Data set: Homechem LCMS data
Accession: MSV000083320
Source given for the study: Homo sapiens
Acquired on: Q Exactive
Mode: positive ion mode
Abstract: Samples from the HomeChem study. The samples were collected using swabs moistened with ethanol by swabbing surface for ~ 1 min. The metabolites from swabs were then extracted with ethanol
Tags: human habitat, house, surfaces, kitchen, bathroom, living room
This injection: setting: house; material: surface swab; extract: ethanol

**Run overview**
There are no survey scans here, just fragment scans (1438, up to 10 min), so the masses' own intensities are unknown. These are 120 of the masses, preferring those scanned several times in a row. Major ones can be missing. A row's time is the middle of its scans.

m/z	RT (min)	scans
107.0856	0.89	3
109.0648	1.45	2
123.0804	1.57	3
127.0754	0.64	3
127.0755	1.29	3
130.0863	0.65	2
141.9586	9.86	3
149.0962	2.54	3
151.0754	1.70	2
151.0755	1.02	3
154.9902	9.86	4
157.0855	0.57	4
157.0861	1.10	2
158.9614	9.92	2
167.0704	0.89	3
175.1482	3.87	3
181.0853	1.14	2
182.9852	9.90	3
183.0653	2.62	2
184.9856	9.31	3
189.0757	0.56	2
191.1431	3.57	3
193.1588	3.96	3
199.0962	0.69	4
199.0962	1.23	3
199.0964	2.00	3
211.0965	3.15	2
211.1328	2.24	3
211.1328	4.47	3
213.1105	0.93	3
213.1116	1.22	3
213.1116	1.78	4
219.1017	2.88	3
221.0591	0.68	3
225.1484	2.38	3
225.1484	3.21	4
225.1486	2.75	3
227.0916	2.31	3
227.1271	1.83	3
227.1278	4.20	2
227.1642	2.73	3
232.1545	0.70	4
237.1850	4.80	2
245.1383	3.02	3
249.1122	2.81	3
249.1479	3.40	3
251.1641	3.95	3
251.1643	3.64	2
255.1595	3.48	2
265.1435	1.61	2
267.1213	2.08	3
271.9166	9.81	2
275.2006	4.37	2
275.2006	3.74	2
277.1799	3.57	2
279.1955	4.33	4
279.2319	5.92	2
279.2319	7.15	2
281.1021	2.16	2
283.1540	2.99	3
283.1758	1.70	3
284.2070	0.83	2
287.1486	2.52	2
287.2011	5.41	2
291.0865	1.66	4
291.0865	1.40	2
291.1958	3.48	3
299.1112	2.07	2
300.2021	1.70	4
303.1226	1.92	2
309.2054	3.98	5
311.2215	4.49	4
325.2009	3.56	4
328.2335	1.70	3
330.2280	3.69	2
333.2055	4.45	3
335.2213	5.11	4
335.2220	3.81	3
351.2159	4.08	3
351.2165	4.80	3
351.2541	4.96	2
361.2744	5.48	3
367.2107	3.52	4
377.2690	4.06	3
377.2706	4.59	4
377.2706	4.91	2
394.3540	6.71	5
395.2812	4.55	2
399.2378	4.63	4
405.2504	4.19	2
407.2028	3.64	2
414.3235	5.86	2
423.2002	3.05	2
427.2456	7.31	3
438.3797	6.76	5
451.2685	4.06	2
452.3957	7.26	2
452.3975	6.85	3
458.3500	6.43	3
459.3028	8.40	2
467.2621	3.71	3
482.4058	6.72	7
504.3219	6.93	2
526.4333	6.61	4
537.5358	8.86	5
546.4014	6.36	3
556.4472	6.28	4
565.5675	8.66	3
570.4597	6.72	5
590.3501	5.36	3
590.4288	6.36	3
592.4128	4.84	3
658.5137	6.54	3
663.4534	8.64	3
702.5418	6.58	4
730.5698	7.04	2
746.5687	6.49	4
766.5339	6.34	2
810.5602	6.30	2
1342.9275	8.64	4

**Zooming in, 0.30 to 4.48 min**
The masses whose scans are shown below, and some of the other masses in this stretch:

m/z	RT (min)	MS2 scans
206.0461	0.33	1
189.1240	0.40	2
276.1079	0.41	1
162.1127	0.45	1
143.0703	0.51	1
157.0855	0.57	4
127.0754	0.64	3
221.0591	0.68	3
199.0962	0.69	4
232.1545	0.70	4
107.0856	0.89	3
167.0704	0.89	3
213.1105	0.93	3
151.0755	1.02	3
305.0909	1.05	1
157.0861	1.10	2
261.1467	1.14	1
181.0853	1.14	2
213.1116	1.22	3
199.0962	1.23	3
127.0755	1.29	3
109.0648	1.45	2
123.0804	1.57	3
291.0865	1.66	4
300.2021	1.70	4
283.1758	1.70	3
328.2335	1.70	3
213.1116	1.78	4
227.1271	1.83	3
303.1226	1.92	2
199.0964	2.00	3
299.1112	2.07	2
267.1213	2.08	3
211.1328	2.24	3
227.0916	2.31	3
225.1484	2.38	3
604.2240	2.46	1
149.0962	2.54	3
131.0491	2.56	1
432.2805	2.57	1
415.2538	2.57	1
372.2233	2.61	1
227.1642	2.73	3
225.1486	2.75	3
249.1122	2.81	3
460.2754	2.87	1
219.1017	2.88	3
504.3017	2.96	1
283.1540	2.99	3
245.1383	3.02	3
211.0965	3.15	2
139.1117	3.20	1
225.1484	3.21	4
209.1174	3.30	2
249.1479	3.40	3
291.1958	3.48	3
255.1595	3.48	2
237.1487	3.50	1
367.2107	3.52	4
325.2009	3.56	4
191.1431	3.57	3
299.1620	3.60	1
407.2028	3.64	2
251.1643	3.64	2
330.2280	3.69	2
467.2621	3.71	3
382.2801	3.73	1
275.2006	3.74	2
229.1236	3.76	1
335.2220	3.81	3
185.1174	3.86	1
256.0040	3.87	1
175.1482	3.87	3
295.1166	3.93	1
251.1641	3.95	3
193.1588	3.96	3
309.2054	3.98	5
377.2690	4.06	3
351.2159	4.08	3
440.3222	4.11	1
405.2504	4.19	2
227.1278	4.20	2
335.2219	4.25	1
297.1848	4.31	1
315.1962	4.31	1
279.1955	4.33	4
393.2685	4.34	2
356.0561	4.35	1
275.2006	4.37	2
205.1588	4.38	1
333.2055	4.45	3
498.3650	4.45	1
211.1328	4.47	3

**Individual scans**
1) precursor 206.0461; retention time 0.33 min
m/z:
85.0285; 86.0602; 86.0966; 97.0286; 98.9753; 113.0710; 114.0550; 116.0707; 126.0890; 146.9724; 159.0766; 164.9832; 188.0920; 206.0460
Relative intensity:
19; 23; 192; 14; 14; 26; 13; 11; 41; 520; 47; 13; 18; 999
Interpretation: [M+Na]+ of C5H13NO4S, probably choline sulfate, C[N+](C)(C)CCOS(=O)(=O)[O-]. Estimated probability 0.78. Class: Organic sulfuric acids and derivatives.
Peaks: m/z 86.0602 C4H8NO+ | m/z 86.0966 C5H12N+ | m/z 126.0890 C5H13NNaO+ (SO3 lost) | m/z 146.9724 C2H4NaO4S+ (C3H9N lost) | m/z 206.0460 precursor
Chance of each structure for C5H13NO4S [M+Na]+: choline sulfate, C[N+](C)(C)CCOS(=O)(=O)[O-]: 0.78 | none of these: 0.22

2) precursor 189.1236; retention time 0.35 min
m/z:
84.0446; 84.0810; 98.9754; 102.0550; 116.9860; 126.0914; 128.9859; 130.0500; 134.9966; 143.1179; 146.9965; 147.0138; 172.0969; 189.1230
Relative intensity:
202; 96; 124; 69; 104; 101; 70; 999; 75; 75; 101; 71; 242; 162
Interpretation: Ion C8H17N2O3+, likely [M+H]+ of C8H16N2O3; structure open. Estimated probability 0.92. Class: Carboxylic acids and derivatives.
Peaks: m/z 84.0446 C4H6NO+ | m/z 84.0810 C5H10N+ | m/z 102.0550 C4H8NO2+ (C4H9NO lost) | m/z 126.0914 C7H12NO+ (CH5NO2 lost) | m/z 130.0500 C5H8NO3+ (C3H9N lost) | m/z 143.1179 C7H15N2O+ (CH2O2 lost) | m/z 172.0969 C8H14NO3+ (NH3 lost) | m/z 189.1230 precursor

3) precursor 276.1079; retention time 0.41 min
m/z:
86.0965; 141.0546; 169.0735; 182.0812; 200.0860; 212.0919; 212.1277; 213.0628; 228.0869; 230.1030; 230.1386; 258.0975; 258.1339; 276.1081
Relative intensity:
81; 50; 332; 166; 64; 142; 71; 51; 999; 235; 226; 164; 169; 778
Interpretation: Composition C11H18NO7+; not identified further. Estimated probability 0.99.
Peaks: m/z 86.0965 C5H12N+ | m/z 141.0546 C7H9O3+ | m/z 169.0735 C8H11NO3+• | m/z 182.0812 C9H12NO3+ (C2H6O4 lost) | m/z 212.0919 C10H14NO4+ (CH2O2 + H2O lost) | m/z 228.0869 C10H14NO5+ (CH4O2 lost) | m/z 230.1030 C10H16NO5+ (CH2O2 lost) | m/z 258.0975 C11H16NO6+ (H2O lost) | m/z 276.1081 precursor

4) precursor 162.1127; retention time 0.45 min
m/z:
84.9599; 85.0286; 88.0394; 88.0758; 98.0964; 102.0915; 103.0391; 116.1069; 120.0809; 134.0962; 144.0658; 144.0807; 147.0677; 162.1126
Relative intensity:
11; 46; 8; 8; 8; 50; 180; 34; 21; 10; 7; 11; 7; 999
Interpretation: Composition C7H16NO3+; not identified further. Estimated probability 1.00. Class: Organonitrogen compounds.
Peaks: m/z 85.0286 C4H5O2+ | m/z 88.0394 C3H6NO2+ (C4H10O lost) | m/z 88.0758 C4H10NO+ (C3H6O2 lost) | m/z 98.0964 C6H12N+ (CH2O2 + H2O lost) | m/z 102.0915 C5H12NO+ (C2H4O2 lost) | m/z 103.0391 C4H7O3+ (C3H9N lost) | m/z 116.1069 C6H14NO+ (CH2O2 lost) | m/z 162.1126 precursor

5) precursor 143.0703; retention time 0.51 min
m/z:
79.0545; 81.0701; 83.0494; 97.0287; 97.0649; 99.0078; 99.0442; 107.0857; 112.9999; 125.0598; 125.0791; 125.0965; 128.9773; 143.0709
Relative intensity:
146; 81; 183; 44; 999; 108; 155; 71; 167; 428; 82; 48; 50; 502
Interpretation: Composition C7H11O3+; not identified further. Estimated probability 0.99.
Peaks: m/z 79.0545 C6H7+ (CH2O2 + H2O lost) | m/z 81.0701 C6H9+ (CH2O3 lost) | m/z 83.0494 C5H7O+ (C2H4O2 lost) | m/z 97.0287 C5H5O2+ (C2H6O lost) | m/z 97.0649 C6H9O+ (CH2O2 lost) | m/z 99.0078 C4H3O3+ (C3H8 lost) | m/z 99.0442 C5H7O2+ (C2H4O lost) | m/z 125.0598 C7H9O2+ (H2O lost) | m/z 143.0709 precursor

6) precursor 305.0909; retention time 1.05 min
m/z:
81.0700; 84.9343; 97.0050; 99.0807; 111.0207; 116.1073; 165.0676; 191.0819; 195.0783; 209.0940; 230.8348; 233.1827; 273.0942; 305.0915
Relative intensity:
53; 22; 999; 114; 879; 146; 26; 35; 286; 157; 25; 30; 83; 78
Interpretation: Best ion formula, uncertain: C9H23O7P2+. Estimated probability 0.89. Class: Organic phosphonic acids and derivatives.
Peaks: m/z 81.0700 C6H9+ | m/z 97.0050 CH6O3P+ | m/z 99.0807 C6H11O+ | m/z 111.0207 C2H8O3P+ | m/z 195.0783 C7H16O4P+ | m/z 209.0940 C8H18O4P+ (CH5O3P lost) | m/z 305.0915 precursor

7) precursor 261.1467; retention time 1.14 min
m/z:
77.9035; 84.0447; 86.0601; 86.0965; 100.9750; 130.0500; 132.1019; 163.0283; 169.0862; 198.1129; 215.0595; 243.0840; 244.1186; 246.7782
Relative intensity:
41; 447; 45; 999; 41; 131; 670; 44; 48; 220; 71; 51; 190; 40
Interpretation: Tentatively gamma-Glutamylleucine, CC(C)CC(NC(=O)CCC(N)C(=O)O)C(=O)O or a related isomer (C11H20N2O5, [M+H]+). Estimated probability 0.66.
Peaks: m/z 84.0447 C4H6NO+ | m/z 86.0601 C4H8NO+ | m/z 86.0965 C5H12N+ | m/z 130.0500 C5H8NO3+ | m/z 132.1019 C6H14NO2+ | m/z 169.0862 C9H13O3+ (C2H8N2O2 lost) | m/z 198.1129 C10H16NO3+ (CH5NO2 lost) | m/z 244.1186 C11H18NO5+ (NH3 lost)
Chance of each structure for C11H20N2O5 [M+H]+: gamma-Glutamylleucine, CC(C)CC(NC(=O)CCC(N)C(=O)O)C(=O)O: 0.38 | gamma-Glu-Ile, CCC(C)C(NC(=O)CCC(N)C(=O)O)C(=O)O: 0.11 | 2-[[(4S)-4-amino-4-carboxybutanoyl]amino]hexanoic acid, CCCCC(NC(=O)CCC(N)C(=O)O)C(=O)O: 0.03 | none of these: 0.48

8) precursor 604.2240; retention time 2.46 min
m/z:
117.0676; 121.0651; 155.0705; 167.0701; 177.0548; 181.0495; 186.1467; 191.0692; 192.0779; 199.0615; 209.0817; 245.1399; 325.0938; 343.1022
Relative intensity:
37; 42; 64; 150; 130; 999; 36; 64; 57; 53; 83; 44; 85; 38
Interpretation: Ion C26H38NO15+, likely [M+NH4]+ of C26H34O15; structure open. Estimated probability 0.97. Class: Tannins.
Peaks: m/z 121.0651 C8H9O+ | m/z 155.0705 C8H11O3+ | m/z 167.0701 C9H11O3+ | m/z 177.0548 C10H9O3+ | m/z 181.0495 C9H9O4+ | m/z 209.0817 C11H13O4+
Chance of each structure for C26H34O15 [M+NH4]+: COc1cc(C(=O)OCC2OC(OC(CO)C(O)c3cc(OC)c(O)c(OC)c3)C(O)C(O)C2O)cc(OC)c1O: 0.45 | COc1cc(C(=O)OCC2OC(Oc3c(OC)cc(C(O)C(O)CO)cc3OC)C(O)C(O)C2O)cc(OC)c1O (in silico): 0.10 | none of these: 0.45

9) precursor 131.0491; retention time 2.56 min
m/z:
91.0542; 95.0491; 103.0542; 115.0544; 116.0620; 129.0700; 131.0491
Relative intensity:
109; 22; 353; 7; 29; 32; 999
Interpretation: Composition C9H7O+; not identified further. Possibly formed in the source. Estimated probability 1.00.
Peaks: m/z 103.0542 C8H7+ (CO lost) | m/z 131.0491 precursor

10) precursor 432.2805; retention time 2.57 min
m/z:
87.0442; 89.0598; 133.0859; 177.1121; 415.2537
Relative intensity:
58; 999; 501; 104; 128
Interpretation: [M+NH4]+ of C18H38O10, probably Nonaethylene glycol, OCCOCCOCCOCCOCCOCCOCCOCCOCCO. Estimated probability 0.88.
Peaks: m/z 87.0442 C4H7O2+ | m/z 89.0598 C4H9O2+ | m/z 133.0859 C6H13O3+ | m/z 177.1121 C8H17O4+ | m/z 415.2537 C18H39O10+ (NH3 lost)
Chance of each structure for C18H38O10 [M+NH4]+: Nonaethylene glycol, OCCOCCOCCOCCOCCOCCOCCOCCOCCO: 0.88 | none of these: 0.12

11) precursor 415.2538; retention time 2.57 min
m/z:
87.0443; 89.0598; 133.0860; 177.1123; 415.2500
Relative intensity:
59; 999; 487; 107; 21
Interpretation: Appears at about the same time as scan 10, and the two masses fit one molecule, C18H38O10, as [M+NH4]+ there and [M+H]+ here. [M+H]+ of C18H38O10. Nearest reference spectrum Nonaethylene glycol, OCCOCCOCCOCCOCCOCCOCCOCCOCCO; the fit is partial, so an isomer is as likely. Compound class: Organic oxygen compounds / Organooxygen compounds.
Peaks: m/z 87.0443 C4H7O2+ | m/z 89.0598 C4H9O2+ | m/z 133.0860 C6H13O3+ | m/z 177.1123 C8H17O4+ | m/z 415.2500 precursor

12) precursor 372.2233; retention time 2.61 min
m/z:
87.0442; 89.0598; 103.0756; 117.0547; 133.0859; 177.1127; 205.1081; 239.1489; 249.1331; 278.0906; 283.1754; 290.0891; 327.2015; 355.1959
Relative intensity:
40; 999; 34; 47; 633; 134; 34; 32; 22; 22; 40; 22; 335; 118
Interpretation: Ion C15H34NO9+, likely [M+NH4]+ of C15H30O9; structure open. Estimated probability 0.96. Class: Carboxylic acids and derivatives.
Peaks: m/z 87.0442 C4H7O2+ | m/z 89.0598 C4H9O2+ | m/z 117.0547 C5H9O3+ | m/z 133.0859 C6H13O3+ | m/z 177.1127 C8H17O4+ | m/z 327.2015 C14H31O8+ (CH3NO lost) | m/z 355.1959 C15H31O9+ (NH3 lost)
Chance of each structure for C15H30O9 [M+NH4]+: O=C(O)CCOCCOCCOCCOCCOCCOCCO: 0.43 | COC(=O)COCCOCCOCCOCCOCCOCCO: 0.09 | none of these: 0.48

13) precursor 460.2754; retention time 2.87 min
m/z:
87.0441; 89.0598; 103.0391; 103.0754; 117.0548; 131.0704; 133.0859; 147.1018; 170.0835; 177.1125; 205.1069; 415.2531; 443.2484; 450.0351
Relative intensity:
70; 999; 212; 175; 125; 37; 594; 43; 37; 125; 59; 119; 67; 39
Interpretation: Ion C19H42NO11+, likely [M+NH4]+ of C19H38O11; structure open. Estimated probability 0.96. Class: Carboxylic acids and derivatives.
Peaks: m/z 87.0441 C4H7O2+ | m/z 89.0598 C4H9O2+ | m/z 103.0391 C4H7O3+ | m/z 103.0754 C5H11O2+ | m/z 117.0548 C5H9O3+ | m/z 133.0859 C6H13O3+ | m/z 147.1018 C7H15O3+ | m/z 177.1125 C8H17O4+ | m/z 205.1069 C9H17O5+ | m/z 415.2531 C18H39O10+ (CH3NO lost) | m/z 443.2484 C19H39O11+ (NH3 lost)
Chance of each structure for C19H38O11 [M+NH4]+: O=C(O)CCOCCOCCOCCOCCOCCOCCOCCOCCO: 0.11 | COC(=O)COCCOCCOCCOCCOCCOCCOCCOCCO: 0.09 | none of these: 0.80

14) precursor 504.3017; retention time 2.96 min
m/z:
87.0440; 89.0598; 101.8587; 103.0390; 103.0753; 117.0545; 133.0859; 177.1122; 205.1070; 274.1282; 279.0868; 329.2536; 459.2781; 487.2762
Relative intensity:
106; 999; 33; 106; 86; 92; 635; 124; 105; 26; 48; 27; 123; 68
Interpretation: Ion C21H46NO12+, likely [M+NH4]+ of C21H42O12; structure open. Estimated probability 0.97.
Peaks: m/z 87.0440 C4H7O2+ | m/z 89.0598 C4H9O2+ | m/z 103.0390 C4H7O3+ | m/z 103.0753 C5H11O2+ | m/z 117.0545 C5H9O3+ | m/z 133.0859 C6H13O3+ | m/z 177.1122 C8H17O4+ | m/z 205.1070 C9H17O5+ | m/z 487.2762 C21H43O12+ (NH3 lost)
Chance of each structure for C21H42O12 [M+NH4]+: O=C(O)CCOCCOCCOCCOCCOCCOCCOCCOCCOCCO: 0.15 | COC(=O)COCCOCCOCCOCCOCCOCCOCCOCCOCCO: 0.07 | none of these: 0.78

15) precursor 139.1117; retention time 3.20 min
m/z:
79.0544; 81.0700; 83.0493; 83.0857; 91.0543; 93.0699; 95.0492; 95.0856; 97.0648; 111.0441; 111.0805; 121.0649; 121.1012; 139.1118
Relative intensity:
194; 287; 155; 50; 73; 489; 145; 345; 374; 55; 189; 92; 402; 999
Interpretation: Composition C9H15O+; not identified further. Estimated probability 1.00.
Peaks: m/z 79.0544 C6H7+ (C3H8O lost) | m/z 81.0700 C6H9+ (C3H6O lost) | m/z 83.0493 C5H7O+ (C4H8 lost) | m/z 83.0857 C6H11+ (C3H4O lost) | m/z 91.0543 C7H7+ | m/z 93.0699 C7H9+ (C2H6O lost) | m/z 95.0492 C6H7O+ (C3H8 lost) | m/z 95.0856 C7H11+ (C2H4O lost) | m/z 97.0648 C6H9O+ (C3H6 lost) | m/z 111.0805 C7H11O+ (C2H4 lost) | m/z 121.1012 C9H13+ (H2O lost) | m/z 139.1118 precursor

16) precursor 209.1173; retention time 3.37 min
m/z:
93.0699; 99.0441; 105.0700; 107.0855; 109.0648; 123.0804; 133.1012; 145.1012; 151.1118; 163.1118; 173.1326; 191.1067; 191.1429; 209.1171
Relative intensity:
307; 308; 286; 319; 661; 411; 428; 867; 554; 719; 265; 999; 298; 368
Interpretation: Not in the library, but it fragments like a known compound (CC(C(=O)O)=C1CCC2(C)CCC(=O)C(C)C2C1=O) offset by -56.0262 = -C3H4O. Likely C12H16O3, observed as [M+H]+. The scaffold is a hypothesis.
Peaks: m/z 93.0699 C7H9+ | m/z 105.0700 C8H9+ | m/z 107.0855 C8H11+ | m/z 109.0648 C7H9O+ | m/z 123.0804 C8H11O+ (C4H6O2 lost) | m/z 133.1012 C10H13+ (C2H4O3 lost) | m/z 145.1012 C11H13+ (CH2O2 + H2O lost) | m/z 163.1118 C11H15O+ (CH2O2 lost) | m/z 191.1067 C12H15O2+ (H2O lost) | m/z 209.1171 precursor

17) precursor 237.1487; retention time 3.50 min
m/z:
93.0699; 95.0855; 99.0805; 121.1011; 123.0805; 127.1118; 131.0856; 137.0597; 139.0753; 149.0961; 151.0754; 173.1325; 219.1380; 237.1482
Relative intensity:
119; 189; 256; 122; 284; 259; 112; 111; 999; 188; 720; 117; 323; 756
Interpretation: Level 3: related to the [M+H]+ ion of 1,7,7-Trimethyl-1,2,3,3a,5a,6,7,8-Octahydrocyclopenta[c]pentalene-4-Carboxylic Acid, CC1CCC2C(C(=O)O)=CC3CC(C)(C)CC132, with +O -CH2 (+1.9793 Da). So [M+H]+ of C14H20O3. The scaffold is a hypothesis.
Peaks: m/z 93.0699 C7H9+ | m/z 95.0855 C7H11+ | m/z 121.1011 C9H13+ | m/z 123.0805 C8H11O+ | m/z 131.0856 C10H11+ | m/z 137.0597 C8H9O2+ | m/z 139.0753 C8H11O2+ (C6H10O lost) | m/z 149.0961 C10H13O+ (C4H8O2 lost) | m/z 151.0754 C9H11O2+ (C5H10O lost) | m/z 219.1380 C14H19O2+ (H2O lost) | m/z 237.1482 precursor

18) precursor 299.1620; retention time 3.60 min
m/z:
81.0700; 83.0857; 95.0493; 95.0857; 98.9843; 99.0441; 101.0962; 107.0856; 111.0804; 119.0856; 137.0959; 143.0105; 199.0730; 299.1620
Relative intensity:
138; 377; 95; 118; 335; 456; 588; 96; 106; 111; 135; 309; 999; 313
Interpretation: Composition C17H24NaO3+; not identified further. This ion alone may not settle the call. Estimated probability 0.97.
Peaks: m/z 81.0700 C6H9+ | m/z 83.0857 C6H11+ | m/z 95.0493 C6H7O+ | m/z 95.0857 C7H11+ | m/z 99.0441 C5H7O2+ | m/z 101.0962 C6H13O+ | m/z 107.0856 C8H11+ | m/z 111.0804 C7H11O+ | m/z 119.0856 C9H11+ | m/z 137.0959 C9H13O+ | m/z 143.0105 C7H4NaO2+ | m/z 199.0730 C11H12NaO2+ | m/z 299.1620 precursor

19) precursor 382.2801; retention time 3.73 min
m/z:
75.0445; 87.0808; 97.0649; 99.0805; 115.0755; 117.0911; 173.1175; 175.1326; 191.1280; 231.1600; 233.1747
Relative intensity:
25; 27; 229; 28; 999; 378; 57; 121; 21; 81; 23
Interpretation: Ion C18H40NO7+, likely [M+NH4]+ of C18H36O7; structure open. Estimated probability 0.99. Class: Organooxygen compounds.
Peaks: m/z 97.0649 C6H9O+ | m/z 115.0755 C6H11O2+ | m/z 117.0911 C6H13O2+ | m/z 173.1175 C9H17O3+ | m/z 175.1326 C9H19O3+
Chance of each structure for C18H36O7 [M+NH4]+: CC(O)COC(C)COC(C)COC(C)COC(C)COCC1CO1 (in silico): 0.07 | CC(O)COC(C)COCC(C)OCC(C)OCC1COC(C)(C)O1: 0.04 | CC(=O)COCC(C)OCC(C)OCC(C)OCC(C)OCC(C)O (in silico): 0.03 | none of these: 0.86

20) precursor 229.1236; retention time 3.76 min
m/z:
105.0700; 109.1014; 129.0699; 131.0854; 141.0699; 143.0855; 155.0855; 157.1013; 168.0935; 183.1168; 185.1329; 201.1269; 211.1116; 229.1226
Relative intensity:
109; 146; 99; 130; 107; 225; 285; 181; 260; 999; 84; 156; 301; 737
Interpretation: Composition C15H17O2+; not identified further. Estimated probability 1.00.
Peaks: m/z 105.0700 C8H9+ | m/z 109.1014 C8H13+ | m/z 129.0699 C10H9+ | m/z 131.0854 C10H11+ (C5H6O2 lost) | m/z 141.0699 C11H9+ (C4H8O2 lost) | m/z 143.0855 C11H11+ (C4H6O2 lost) | m/z 155.0855 C12H11+ (C3H6O2 lost) | m/z 157.1013 C12H13+ (C3H4O2 lost) | m/z 168.0935 C13H12+• | m/z 183.1168 C14H15+ (CH2O2 lost) | m/z 185.1329 C14H17+ (CO2 lost) | m/z 201.1269 C14H17O+ (CO lost) | m/z 211.1116 C15H15O+ (H2O lost) | m/z 229.1226 precursor

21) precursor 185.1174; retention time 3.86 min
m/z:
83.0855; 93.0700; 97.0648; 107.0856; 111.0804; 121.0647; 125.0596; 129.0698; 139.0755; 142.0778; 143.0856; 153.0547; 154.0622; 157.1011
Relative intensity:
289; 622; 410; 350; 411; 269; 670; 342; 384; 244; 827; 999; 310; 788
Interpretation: Ion C10H17O3+, likely [M+H]+ of C10H16O3; structure open. Estimated probability 0.80.
Peaks: m/z 83.0855 C6H11+ | m/z 93.0700 C7H9+ (C3H8O3 lost) | m/z 97.0648 C6H9O+ (C4H8O2 lost) | m/z 107.0856 C8H11+ (C2H6O3 lost) | m/z 111.0804 C7H11O+ (C3H6O2 lost) | m/z 121.0647 C8H9O+ | m/z 125.0596 C7H9O2+ (C3H8O lost) | m/z 139.0755 C8H11O2+ (C2H6O lost)

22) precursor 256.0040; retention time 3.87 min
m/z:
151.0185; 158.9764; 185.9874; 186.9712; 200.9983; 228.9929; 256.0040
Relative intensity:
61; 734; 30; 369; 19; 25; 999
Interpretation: Ion C10H8Cl2N3O+, likely [M+H]+ of C10H7Cl2N3O; structure open. Estimated probability 0.99.
Peaks: m/z 158.9764 C7H5Cl2+ (C3H3N3O lost) | m/z 185.9874 C8H6Cl2N+ (C2H2N2O lost) | m/z 186.9712 C8H5Cl2O+ (C2H3N3 lost) | m/z 256.0040 precursor
Chance of each structure for C10H7Cl2N3O [M+H]+: 1-(2,4-dichlorophenyl)-2-(1,2,4-triazol-1-yl)ethanone, O=C(Cn1cncn1)c1ccc(Cl)cc1Cl: 0.18 | 1-[2-(2,4-dichlorophenyl)oxiran-2-yl]-1,2,4-triazole, Clc1ccc(C2(n3cncn3)CO2)c(Cl)c1: 0.06 | none of these: 0.76

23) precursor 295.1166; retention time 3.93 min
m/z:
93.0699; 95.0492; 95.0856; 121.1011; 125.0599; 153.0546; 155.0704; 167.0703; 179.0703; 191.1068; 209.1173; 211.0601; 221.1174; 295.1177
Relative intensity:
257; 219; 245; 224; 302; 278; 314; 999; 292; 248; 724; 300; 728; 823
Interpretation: Neutral losses: C3H2O3 to 209.1173. Candidate ion formulas, none certain: C15H19O6+ 0.66. The first would be C15H18O6 as [M+H]+. Under C15H19O6+: assigned product ions: 221.1174 C13H17O3+, 211.0601 C10H11O5+, 209.1173 C12H17O3+, 191.1068 C12H15O2+, 179.0703 C10H11O3+, 167.0703 C9H11O3+, 155.0704 C8H11O3+, 153.0546 C8H9O3+, 125.0599 C7H9O2+, 121.1011 C9H13+, 95.0856 C7H11+, 95.0492 C6H7O+, 93.0699 C7H9+.

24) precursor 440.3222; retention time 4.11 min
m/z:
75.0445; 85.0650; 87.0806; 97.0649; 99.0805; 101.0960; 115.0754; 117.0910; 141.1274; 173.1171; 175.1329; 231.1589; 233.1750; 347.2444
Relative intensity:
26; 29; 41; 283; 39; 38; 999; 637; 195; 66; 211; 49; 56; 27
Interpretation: Ion C21H46NO8+, likely [M+NH4]+ of C21H42O8; structure open. Estimated probability 0.97. Class: Organooxygen compounds.
Peaks: m/z 87.0806 C5H11O+ | m/z 97.0649 C6H9O+ | m/z 115.0754 C6H11O2+ | m/z 117.0910 C6H13O2+ | m/z 141.1274 C9H17O+ | m/z 173.1171 C9H17O3+ | m/z 175.1329 C9H19O3+ | m/z 231.1589 C12H23O4+ | m/z 233.1750 C12H25O4+
Chance of each structure for C21H42O8 [M+NH4]+: CC(O)COC(C)COC(C)COC(C)COC(C)COC(C)COCC1CO1 (in silico): 0.13 | none of these: 0.87

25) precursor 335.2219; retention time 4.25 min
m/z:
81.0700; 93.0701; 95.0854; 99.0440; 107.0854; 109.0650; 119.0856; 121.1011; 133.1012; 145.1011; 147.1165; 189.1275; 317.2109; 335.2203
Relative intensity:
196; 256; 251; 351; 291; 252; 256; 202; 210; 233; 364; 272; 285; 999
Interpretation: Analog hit: FA 18:3;O2 | [M+H-H2O]+ | delta +42.0106 | +C2H2O. Ion formula C20H31O4+. The formula is firmer than the structure.
Peaks: m/z 81.0700 C6H9+ | m/z 93.0701 C7H9+ | m/z 95.0854 C7H11+ | m/z 99.0440 C5H7O2+ | m/z 107.0854 C8H11+ | m/z 109.0650 C7H9O+ | m/z 119.0856 C9H11+ | m/z 121.1011 C9H13+ | m/z 133.1012 C10H13+ | m/z 145.1011 C11H13+ | m/z 147.1165 C11H15+ | m/z 189.1275 C13H17O+ | m/z 317.2109 C20H29O3+ (H2O lost) | m/z 335.2203 precursor

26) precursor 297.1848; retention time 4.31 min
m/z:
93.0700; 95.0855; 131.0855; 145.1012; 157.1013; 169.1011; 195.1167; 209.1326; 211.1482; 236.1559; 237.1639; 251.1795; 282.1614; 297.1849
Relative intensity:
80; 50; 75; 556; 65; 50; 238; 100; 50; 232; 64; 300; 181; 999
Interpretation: Composition C20H25O2+; not identified further. Estimated probability 1.00. Class: Prenol lipids.
Peaks: m/z 93.0700 C7H9+ | m/z 95.0855 C7H11+ | m/z 131.0855 C10H11+ | m/z 145.1012 C11H13+ | m/z 157.1013 C12H13+ | m/z 169.1011 C13H13+ | m/z 195.1167 C15H15+ | m/z 209.1326 C16H17+ (C4H8O2 lost) | m/z 211.1482 C16H19+ (C4H6O2 lost) | m/z 236.1559 C18H20+• | m/z 237.1639 C18H21+ (C2H4O2 lost) | m/z 251.1795 C19H23+ (CH2O2 lost) | m/z 282.1614 C19H22O2+• | m/z 297.1849 precursor

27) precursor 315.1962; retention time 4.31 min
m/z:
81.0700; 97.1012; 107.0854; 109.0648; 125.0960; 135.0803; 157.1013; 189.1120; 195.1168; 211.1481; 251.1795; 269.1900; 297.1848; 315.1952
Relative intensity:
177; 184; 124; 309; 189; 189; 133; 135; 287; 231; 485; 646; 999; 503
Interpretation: Composition C20H27O3+; not identified further. Estimated probability 1.00. Class: Prenol lipids.
Peaks: m/z 81.0700 C6H9+ | m/z 97.1012 C7H13+ | m/z 107.0854 C8H11+ | m/z 109.0648 C7H9O+ | m/z 125.0960 C8H13O+ | m/z 135.0803 C9H11O+ | m/z 157.1013 C12H13+ | m/z 195.1168 C15H15+ | m/z 211.1481 C16H19+ | m/z 251.1795 C19H23+ (CH2O2 + H2O lost) | m/z 269.1900 C19H25O+ (CH2O2 lost) | m/z 297.1848 C20H25O2+ (H2O lost) | m/z 315.1952 precursor

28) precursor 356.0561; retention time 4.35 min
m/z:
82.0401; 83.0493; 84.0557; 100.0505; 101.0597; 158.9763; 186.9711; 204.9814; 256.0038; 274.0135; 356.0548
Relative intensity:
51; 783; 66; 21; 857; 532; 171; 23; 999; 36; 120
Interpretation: Ion C15H16Cl2N3O3+, likely [M+H]+ of C15H15Cl2N3O3; structure open. Estimated probability 0.97. Class: Benzene and substituted derivatives.
Peaks: m/z 82.0401 C3H4N3+ | m/z 83.0493 C5H7O+ | m/z 84.0557 C3H6N3+ | m/z 101.0597 C5H9O2+ | m/z 158.9763 C7H5Cl2+ | m/z 186.9711 C8H5Cl2O+ | m/z 256.0038 C10H8Cl2N3O+ | m/z 356.0548 precursor
Chance of each structure for C15H15Cl2N3O3 [M+H]+: CC(=O)CC1COC(Cn2cncn2)(c2ccc(Cl)cc2Cl)O1 (in silico): 0.13 | none of these: 0.87

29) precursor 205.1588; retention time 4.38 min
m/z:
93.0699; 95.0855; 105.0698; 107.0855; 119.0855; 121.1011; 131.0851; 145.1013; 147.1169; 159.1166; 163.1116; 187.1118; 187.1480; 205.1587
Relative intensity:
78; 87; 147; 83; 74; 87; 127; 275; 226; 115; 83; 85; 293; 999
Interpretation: Composition C14H21O+; not identified further. Estimated probability 1.00.
Peaks: m/z 93.0699 C7H9+ | m/z 95.0855 C7H11+ | m/z 105.0698 C8H9+ | m/z 107.0855 C8H11+ (C6H10O lost) | m/z 119.0855 C9H11+ (C5H10O lost) | m/z 121.1011 C9H13+ (C5H8O lost) | m/z 131.0851 C10H11+ (C4H10O lost) | m/z 145.1013 C11H13+ (C3H8O lost) | m/z 147.1169 C11H15+ (C3H6O lost) | m/z 159.1166 C12H15+ (C2H6O lost) | m/z 163.1116 C11H15O+ (C3H6 lost) | m/z 187.1480 C14H19+ (H2O lost) | m/z 205.1587 precursor

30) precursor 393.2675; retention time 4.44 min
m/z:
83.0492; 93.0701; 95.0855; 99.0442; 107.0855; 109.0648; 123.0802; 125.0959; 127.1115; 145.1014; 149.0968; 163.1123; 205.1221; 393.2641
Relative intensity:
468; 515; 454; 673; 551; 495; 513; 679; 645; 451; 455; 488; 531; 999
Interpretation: Formula C20H40O5S ([M+H]+), rings plus double bonds: 1. No structure assigned.
Peaks: m/z 83.0492 C5H7O+ | m/z 93.0701 C7H9+ | m/z 95.0855 C7H11+ | m/z 99.0442 C5H7O2+ | m/z 107.0855 C8H11+ | m/z 109.0648 C7H9O+ | m/z 123.0802 C8H11O+ | m/z 125.0959 C8H13O+ | m/z 127.1115 C8H15O+ | m/z 145.1014 C11H13+ | m/z 149.0968 C10H13O+ | m/z 163.1123 C11H15O+ | m/z 205.1221 C13H17O2+ | m/z 393.2641 precursor

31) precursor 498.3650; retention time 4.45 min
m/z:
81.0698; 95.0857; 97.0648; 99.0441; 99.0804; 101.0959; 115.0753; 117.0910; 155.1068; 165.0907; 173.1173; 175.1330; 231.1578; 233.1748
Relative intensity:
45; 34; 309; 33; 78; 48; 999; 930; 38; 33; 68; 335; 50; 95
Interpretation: Ion C24H52NO9+, likely [M+NH4]+ of C24H48O9; structure open. Estimated probability 0.91.
Peaks: m/z 81.0698 C6H9+ | m/z 97.0648 C6H9O+ | m/z 99.0804 C6H11O+ | m/z 101.0959 C6H13O+ | m/z 115.0753 C6H11O2+ | m/z 117.0910 C6H13O2+ | m/z 173.1173 C9H17O3+ | m/z 175.1330 C9H19O3+ | m/z 233.1748 C12H25O4+

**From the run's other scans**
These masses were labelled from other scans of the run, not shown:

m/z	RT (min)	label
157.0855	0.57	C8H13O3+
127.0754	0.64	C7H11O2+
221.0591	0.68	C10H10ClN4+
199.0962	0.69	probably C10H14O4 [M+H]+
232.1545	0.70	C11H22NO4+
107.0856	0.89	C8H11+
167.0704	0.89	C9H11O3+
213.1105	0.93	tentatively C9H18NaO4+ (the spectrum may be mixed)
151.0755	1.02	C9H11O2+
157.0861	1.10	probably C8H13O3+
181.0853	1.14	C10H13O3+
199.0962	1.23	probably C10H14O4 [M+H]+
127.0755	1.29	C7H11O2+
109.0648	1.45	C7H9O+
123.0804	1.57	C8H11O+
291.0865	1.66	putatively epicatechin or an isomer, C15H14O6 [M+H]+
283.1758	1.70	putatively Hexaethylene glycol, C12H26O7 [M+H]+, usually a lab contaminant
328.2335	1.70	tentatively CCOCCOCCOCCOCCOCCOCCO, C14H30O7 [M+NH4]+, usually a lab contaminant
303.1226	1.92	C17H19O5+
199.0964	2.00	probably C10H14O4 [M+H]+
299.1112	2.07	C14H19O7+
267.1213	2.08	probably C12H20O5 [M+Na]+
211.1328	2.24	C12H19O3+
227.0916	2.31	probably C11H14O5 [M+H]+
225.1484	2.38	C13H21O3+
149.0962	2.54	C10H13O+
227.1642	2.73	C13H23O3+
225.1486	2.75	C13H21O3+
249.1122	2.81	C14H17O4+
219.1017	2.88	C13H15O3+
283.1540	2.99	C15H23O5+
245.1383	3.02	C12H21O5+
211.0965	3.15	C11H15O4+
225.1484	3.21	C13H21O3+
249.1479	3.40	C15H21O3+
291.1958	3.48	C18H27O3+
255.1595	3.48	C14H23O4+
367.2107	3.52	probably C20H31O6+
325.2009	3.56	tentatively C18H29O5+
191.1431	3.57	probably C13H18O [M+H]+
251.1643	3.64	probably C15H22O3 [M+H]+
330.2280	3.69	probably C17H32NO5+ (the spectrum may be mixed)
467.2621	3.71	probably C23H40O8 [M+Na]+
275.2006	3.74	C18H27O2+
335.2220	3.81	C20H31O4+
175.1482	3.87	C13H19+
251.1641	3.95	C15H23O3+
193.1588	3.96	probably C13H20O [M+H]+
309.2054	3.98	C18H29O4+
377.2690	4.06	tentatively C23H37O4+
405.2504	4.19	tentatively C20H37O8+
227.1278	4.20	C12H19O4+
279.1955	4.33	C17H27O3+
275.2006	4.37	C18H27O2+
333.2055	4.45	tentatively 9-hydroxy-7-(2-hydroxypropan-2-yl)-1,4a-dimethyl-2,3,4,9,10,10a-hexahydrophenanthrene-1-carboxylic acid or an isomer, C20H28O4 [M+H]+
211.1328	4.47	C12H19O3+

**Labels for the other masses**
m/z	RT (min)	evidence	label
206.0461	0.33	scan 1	likely choline sulfate, C5H13NO4S [M+Na]+
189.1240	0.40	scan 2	probably C8H16N2O3 [M+H]+
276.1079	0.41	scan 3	C11H18NO7+
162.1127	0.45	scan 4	C7H16NO3+
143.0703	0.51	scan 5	C7H11O3+
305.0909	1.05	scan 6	tentatively C9H23O7P2+
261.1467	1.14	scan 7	tentatively gamma-Glutamylleucine or an isomer, C11H20N2O5 [M+H]+
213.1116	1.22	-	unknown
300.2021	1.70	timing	probably [M+NH4]+ of the molecule that gives 283.1758 (putatively Hexaethylene glycol), usually a lab contaminant
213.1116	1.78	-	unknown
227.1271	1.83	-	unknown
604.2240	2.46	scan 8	probably C26H34O15 [M+NH4]+
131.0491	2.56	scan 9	C9H7O+
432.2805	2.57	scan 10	likely Nonaethylene glycol, C18H38O10 [M+NH4]+, usually a lab contaminant
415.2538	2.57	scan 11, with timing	probably [M+H]+ of the molecule that gives 432.2805 (likely Nonaethylene glycol), usually a lab contaminant
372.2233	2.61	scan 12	probably C15H30O9 [M+NH4]+, in a PEG-type series, so probably a contaminant
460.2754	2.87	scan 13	probably C19H38O11 [M+NH4]+, in a PEG-type series, so probably a contaminant
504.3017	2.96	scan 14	probably C21H42O12 [M+NH4]+, in a PEG-type series, so probably a contaminant
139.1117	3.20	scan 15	C9H15O+
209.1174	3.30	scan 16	probably C12H16O3 [M+H]+
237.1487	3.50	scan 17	probably C14H20O3 [M+H]+
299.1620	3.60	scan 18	probably C17H24NaO3+
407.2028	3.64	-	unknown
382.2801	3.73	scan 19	probably C18H36O7 [M+NH4]+
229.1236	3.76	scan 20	C15H17O2+
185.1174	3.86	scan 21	probably C10H16O3 [M+H]+
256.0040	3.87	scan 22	probably C10H7Cl2N3O [M+H]+
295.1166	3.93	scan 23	unknown
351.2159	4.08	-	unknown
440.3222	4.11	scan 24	probably C21H42O8 [M+NH4]+
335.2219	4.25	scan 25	C20H31O4+
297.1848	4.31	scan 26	C20H25O2+
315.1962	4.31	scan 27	C20H27O3+
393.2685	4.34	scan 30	probably C20H40O5S [M+H]+
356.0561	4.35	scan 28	probably C15H15Cl2N3O3 [M+H]+
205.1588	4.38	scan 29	C14H21O+
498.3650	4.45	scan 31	probably C24H48O9 [M+NH4]+

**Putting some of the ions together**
- At 1.70 min, 2 masses probably come from one molecule, putatively Hexaethylene glycol (C12H26O7), usually a lab contaminant: 283.1758 [M+H]+ and 300.2021 [M+NH4]+.
- At 2.57 min, 2 masses probably come from one molecule, likely Nonaethylene glycol (C18H38O10), usually a lab contaminant: 432.2805 [M+NH4]+ and 415.2538 [M+H]+.